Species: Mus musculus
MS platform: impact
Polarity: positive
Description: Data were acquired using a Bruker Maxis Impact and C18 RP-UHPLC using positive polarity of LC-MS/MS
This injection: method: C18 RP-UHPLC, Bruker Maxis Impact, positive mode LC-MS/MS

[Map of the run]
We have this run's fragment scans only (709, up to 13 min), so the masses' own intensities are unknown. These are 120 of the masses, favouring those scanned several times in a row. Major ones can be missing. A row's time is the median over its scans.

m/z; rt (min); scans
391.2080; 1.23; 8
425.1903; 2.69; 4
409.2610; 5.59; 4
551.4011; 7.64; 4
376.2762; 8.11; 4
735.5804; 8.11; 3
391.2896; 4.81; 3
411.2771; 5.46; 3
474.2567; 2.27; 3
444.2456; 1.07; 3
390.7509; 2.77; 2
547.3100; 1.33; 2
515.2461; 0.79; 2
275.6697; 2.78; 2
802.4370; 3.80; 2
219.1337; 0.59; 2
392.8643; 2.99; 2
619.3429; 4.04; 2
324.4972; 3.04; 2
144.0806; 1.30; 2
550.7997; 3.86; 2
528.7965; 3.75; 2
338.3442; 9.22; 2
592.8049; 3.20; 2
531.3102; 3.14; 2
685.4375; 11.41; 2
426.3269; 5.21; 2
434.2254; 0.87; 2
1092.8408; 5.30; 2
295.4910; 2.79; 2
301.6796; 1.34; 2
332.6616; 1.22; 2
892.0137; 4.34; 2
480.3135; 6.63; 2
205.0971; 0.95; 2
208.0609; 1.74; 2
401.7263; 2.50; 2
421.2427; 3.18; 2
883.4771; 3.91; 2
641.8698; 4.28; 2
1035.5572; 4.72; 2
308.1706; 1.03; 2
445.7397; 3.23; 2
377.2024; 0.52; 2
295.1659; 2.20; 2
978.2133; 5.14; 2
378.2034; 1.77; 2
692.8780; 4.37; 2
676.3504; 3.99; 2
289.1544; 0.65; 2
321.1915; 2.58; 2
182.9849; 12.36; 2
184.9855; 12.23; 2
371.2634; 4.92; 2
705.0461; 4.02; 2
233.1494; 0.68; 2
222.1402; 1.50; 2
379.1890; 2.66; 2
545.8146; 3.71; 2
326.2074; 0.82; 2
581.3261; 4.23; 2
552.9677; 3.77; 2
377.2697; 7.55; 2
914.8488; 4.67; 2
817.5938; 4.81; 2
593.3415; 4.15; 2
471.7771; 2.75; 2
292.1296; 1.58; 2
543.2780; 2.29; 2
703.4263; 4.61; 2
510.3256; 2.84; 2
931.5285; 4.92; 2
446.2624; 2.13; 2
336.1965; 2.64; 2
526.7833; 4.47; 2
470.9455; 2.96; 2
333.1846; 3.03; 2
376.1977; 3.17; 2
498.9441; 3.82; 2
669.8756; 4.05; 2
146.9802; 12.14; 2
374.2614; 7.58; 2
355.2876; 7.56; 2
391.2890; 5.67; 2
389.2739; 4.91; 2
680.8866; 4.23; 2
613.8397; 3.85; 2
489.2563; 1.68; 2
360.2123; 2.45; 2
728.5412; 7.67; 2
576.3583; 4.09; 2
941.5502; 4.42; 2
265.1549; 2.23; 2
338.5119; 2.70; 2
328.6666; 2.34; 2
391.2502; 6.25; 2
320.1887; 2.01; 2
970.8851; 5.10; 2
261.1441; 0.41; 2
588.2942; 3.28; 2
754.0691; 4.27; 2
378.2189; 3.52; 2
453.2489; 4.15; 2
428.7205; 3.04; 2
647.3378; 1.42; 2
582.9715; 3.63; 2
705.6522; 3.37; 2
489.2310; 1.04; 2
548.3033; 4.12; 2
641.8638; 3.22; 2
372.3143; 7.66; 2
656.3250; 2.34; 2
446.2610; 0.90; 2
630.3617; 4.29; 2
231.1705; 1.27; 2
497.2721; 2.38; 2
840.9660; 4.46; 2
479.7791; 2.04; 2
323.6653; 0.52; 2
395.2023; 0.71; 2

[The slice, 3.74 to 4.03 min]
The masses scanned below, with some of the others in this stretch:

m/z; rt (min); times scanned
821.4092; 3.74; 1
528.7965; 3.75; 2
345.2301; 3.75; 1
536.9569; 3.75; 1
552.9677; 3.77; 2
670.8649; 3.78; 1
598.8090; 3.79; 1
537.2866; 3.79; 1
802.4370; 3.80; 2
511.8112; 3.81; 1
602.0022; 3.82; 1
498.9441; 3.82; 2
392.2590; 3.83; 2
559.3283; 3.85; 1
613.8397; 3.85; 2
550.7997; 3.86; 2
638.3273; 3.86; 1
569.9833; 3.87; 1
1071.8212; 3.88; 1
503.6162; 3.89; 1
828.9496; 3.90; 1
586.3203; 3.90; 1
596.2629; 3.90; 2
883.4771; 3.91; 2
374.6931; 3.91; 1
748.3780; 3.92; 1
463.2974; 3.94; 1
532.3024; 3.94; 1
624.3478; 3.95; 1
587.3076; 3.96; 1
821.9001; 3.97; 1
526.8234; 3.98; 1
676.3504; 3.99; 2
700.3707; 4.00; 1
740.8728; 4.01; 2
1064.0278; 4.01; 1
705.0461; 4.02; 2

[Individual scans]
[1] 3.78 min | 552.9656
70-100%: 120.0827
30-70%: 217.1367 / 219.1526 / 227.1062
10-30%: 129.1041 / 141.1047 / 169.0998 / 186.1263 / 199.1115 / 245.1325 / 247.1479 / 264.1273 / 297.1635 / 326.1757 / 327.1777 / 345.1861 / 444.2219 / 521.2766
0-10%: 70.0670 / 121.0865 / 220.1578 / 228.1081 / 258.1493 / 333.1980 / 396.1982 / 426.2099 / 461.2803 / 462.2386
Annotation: Fragments with one fitting formula: 70.0670 C4H8N+.

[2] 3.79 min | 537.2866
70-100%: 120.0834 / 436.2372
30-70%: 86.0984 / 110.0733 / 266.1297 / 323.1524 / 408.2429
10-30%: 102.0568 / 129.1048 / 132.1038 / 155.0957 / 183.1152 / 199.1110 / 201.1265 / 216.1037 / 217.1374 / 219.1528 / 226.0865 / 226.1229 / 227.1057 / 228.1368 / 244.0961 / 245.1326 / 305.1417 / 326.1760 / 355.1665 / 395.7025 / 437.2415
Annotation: Precursor loses C5H7NO3 to 408.2429. Fragments with one fitting formula: 132.1038 C6H14NO2+, 102.0568 C4H8NO2+, 86.0984 C5H12N+. Often a marker: 86.0984 (leucine or isoleucine immonium); isomers are possible.

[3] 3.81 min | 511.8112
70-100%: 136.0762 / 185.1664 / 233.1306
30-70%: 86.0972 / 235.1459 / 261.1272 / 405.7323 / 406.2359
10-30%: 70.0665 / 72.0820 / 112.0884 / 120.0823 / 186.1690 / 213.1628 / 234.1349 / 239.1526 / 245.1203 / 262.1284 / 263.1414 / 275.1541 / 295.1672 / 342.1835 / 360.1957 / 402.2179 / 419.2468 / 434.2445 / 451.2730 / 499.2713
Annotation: Fragments with one fitting formula: 86.0972 C5H12N+, 72.0820 C4H10N+, 70.0665 C4H8N+. Often a marker: 86.0972 (leucine or isoleucine immonium), 70.0665 (proline immonium); isomers are possible.

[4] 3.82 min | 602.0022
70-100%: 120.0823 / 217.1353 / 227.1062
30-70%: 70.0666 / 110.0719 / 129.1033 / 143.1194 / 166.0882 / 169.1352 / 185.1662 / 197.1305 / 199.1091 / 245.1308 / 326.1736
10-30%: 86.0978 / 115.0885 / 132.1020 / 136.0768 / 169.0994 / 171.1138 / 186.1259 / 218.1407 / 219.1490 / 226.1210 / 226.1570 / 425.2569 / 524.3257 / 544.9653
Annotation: Fragments with one fitting formula: 115.0885 C5H11N2O+, 86.0978 C5H12N+, 70.0666 C4H8N+. Often a marker: 86.0978 (leucine or isoleucine immonium), 70.0666 (proline immonium); isomers are possible.

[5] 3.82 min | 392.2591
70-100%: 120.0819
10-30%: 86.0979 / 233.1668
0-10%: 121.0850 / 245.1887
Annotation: Tentatively Phe-Ile-Leu, CCC(C)C(NC(=O)C(N)Cc1ccccc1)C(=O)NC(CC(C)C)C(=O)O or a related isomer (C21H33N3O4, [M+H]+). Class: Polypeptides.
Peaks:
  86.0979 C5H12N+
  233.1668 C14H21N2O+

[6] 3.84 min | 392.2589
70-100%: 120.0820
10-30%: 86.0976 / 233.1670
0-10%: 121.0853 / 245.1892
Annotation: Tentatively Phe-Ile-Leu, CCC(C)C(NC(=O)C(N)Cc1ccccc1)C(=O)NC(CC(C)C)C(=O)O or a related isomer (C21H33N3O4, [M+H]+). Class: Polypeptides.
Peaks:
  86.0976 C5H12N+
  233.1670 C14H21N2O+

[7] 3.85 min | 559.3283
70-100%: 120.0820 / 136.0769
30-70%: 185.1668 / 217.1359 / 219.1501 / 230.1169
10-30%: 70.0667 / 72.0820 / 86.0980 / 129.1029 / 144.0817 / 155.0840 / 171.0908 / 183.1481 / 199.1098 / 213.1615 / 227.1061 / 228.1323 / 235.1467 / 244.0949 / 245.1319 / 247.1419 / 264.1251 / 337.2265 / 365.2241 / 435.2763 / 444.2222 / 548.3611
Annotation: Fragments with one fitting formula: 86.0980 C5H12N+, 72.0820 C4H10N+, 70.0667 C4H8N+. Often a marker: 86.0980 (leucine or isoleucine immonium), 70.0667 (proline immonium); isomers are possible.

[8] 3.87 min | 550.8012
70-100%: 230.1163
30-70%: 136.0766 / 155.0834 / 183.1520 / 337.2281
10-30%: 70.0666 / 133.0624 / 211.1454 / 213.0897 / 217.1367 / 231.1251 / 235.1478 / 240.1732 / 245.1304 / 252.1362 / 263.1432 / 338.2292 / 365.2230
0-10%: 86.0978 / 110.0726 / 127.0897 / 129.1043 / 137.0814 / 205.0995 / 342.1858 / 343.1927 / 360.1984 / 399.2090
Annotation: Fragments with one fitting formula: 86.0978 C5H12N+, 70.0666 C4H8N+. Often a marker: 70.0666 (proline immonium); isomers are possible.

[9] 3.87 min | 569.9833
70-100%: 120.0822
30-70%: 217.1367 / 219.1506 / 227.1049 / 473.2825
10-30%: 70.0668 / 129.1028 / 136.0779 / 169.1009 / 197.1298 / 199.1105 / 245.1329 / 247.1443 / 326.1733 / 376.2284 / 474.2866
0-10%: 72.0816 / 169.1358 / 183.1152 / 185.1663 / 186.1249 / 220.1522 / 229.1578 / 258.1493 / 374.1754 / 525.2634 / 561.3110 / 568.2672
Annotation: Fragments with one fitting formula: 72.0816 C4H10N+, 70.0668 C4H8N+.

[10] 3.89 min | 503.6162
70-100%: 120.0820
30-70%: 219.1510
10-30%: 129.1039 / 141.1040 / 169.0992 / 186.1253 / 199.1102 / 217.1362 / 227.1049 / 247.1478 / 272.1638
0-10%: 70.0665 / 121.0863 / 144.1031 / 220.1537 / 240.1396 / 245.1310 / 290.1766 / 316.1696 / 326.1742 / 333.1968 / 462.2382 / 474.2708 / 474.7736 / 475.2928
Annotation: Fragments with one fitting formula: 141.1040 C7H13N2O+, 70.0665 C4H8N+.

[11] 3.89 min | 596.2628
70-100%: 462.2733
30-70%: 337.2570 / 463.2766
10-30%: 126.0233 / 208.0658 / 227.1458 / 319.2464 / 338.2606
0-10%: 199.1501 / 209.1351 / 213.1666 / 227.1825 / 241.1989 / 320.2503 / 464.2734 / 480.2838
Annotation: Ion formula probably C26H46NO10S2+. This ion alone may not settle the call.
Peaks:
  126.0233 C2H8NO3S+
  208.0658 C7H14NO4S+
  213.1666 C13H25S+
  227.1825 C14H27S+
  241.1989 C15H29S+
  464.2734 C22H42NO7S+

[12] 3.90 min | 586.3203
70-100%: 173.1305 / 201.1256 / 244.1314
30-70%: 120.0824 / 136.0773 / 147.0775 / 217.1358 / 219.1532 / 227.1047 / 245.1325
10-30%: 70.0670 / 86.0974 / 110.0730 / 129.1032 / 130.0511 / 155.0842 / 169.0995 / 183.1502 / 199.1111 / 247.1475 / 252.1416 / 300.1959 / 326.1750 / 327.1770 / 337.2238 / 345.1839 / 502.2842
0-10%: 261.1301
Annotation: Fragments with one fitting formula: 86.0974 C5H12N+, 70.0670 C4H8N+. Often a marker: 70.0670 (proline immonium); isomers are possible.

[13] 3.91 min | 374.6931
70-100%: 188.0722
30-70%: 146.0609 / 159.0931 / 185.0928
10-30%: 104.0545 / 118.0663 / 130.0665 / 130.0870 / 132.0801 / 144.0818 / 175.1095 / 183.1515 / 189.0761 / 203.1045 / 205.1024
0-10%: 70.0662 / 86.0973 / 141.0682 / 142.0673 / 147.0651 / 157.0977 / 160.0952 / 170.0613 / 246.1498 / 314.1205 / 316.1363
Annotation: Fragments with one fitting formula: 86.0973 C5H12N+, 70.0662 C4H8N+.

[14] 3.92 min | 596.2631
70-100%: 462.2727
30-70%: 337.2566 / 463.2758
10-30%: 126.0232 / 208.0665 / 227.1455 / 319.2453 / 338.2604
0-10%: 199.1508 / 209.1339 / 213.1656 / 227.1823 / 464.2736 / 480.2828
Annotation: Ion formula probably C26H46NO10S2+. This ion alone may not settle the call.
Peaks:
  126.0232 C2H8NO3S+
  199.1508 C12H23S+
  208.0665 C7H14NO4S+
  464.2736 C22H42NO7S+

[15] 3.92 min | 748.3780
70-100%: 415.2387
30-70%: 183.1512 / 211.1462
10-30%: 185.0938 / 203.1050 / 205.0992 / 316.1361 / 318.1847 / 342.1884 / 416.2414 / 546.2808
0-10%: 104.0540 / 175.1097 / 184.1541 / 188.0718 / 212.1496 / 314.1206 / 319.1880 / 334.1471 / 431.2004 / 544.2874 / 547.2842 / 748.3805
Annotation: Likely formula C35H53N7O9S ([M+H]+, ion C35H54N7O9S+). A better scan would help confirm this.
Peaks:
  104.0540 C4H10NS+
  175.1097 C7H15N2O3+
  183.1512 C10H19N2O+
  185.0938 C8H13N2O3+
Ranked candidates for C35H53N7O9S [M+H]+:
  CSCCC(NC(=O)C(NC(=O)C(N)C(C)O)C(C)O)C(=O)N1CCCC1C(=O)NC(CC(C)C)C(=O)NC(Cc1c[nH]c2ccccc12)C(=O)O (0.40)
  CCC(C)C(NC(=O)C1CCCN1C(=O)C(CCSC)NC(=O)C(NC(=O)C(N)C(C)O)C(C)O)C(=O)NC(Cc1c[nH]c2ccccc12)C(=O)O (in silico) (0.04)
  not listed (0.56)

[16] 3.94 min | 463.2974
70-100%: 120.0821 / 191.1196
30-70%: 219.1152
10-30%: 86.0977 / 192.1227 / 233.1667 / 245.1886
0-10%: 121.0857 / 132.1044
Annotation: Likely formula C24H38N4O5 ([M+H]+, ion C24H39N4O5+). Class: Polypeptides. A better scan would help confirm this.
Peaks:
  86.0977 C5H12N+
  191.1196 C11H15N2O+
  233.1667 C14H21N2O+
Ranked candidates for C24H38N4O5 [M+H]+:
  CC(C)CC(NC(=O)C(CC(C)C)NC(=O)C(Cc1ccccc1)NC(=O)C(C)N)C(=O)O (in silico) (0.07)
  CCC(C)C(NC(=O)C(CC(C)C)NC(=O)C(Cc1ccccc1)NC(=O)C(C)N)C(=O)O (in silico) (0.03)
  not listed (0.90)

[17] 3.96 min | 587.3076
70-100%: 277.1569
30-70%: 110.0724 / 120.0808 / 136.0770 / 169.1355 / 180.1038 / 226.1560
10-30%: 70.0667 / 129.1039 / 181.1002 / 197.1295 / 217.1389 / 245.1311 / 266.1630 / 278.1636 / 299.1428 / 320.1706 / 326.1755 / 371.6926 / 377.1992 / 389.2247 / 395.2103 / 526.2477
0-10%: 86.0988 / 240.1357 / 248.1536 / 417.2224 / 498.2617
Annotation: Fragments with one fitting formula: 169.1355 C9H17N2O+, 70.0667 C4H8N+. Often a marker: 70.0667 (proline immonium); isomers are possible.

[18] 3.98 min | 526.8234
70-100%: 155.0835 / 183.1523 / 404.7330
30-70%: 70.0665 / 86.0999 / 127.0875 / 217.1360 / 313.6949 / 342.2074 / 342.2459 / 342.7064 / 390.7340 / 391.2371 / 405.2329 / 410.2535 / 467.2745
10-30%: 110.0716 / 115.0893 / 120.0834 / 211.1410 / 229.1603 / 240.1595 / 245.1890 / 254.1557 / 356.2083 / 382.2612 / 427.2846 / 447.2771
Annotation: Fragments with one fitting formula: 70.0665 C4H8N+. Often a marker: 70.0665 (proline immonium); isomers are possible.

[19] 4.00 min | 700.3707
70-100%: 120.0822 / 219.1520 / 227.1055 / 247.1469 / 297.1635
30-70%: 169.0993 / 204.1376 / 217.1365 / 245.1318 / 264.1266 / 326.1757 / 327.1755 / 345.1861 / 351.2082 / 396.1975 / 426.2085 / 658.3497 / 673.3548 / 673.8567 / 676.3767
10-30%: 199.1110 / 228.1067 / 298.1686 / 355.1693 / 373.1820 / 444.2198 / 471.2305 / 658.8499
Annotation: Tentative formulas, best first: C42H49F3N3O3+, score 0.83. The first would be C42H48F3N3O3 as [M+H]+. Under C42H49F3N3O3+: peaks explained: 673.3548 C41H48F3N2O3+, 658.3497 C41H47F3NO3+. Precursor loses HCN to 673.3548.

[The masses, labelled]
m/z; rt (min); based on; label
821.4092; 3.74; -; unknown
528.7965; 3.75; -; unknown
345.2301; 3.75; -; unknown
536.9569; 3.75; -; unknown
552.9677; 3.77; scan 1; unknown
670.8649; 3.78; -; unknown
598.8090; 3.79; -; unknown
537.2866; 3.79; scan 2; unknown
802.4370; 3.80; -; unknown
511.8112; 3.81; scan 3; unknown
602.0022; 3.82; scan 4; unknown
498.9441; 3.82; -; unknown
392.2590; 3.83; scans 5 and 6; tentatively Phe-Ile-Leu or an isomer, C21H33N3O4 [M+H]+
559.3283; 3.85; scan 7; unknown
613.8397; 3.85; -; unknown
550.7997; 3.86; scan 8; unknown
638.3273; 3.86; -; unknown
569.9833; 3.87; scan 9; unknown
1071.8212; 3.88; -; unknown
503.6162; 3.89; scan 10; unknown
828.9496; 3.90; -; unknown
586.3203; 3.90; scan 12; unknown
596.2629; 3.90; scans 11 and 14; tentatively C26H46NO10S2+
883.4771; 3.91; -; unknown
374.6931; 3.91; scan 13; unknown
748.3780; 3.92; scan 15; probably C35H53N7O9S [M+H]+
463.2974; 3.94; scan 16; probably C24H38N4O5 [M+H]+
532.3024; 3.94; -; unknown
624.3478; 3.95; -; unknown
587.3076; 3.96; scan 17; unknown
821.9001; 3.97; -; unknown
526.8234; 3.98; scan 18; unknown
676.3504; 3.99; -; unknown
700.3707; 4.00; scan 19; unknown
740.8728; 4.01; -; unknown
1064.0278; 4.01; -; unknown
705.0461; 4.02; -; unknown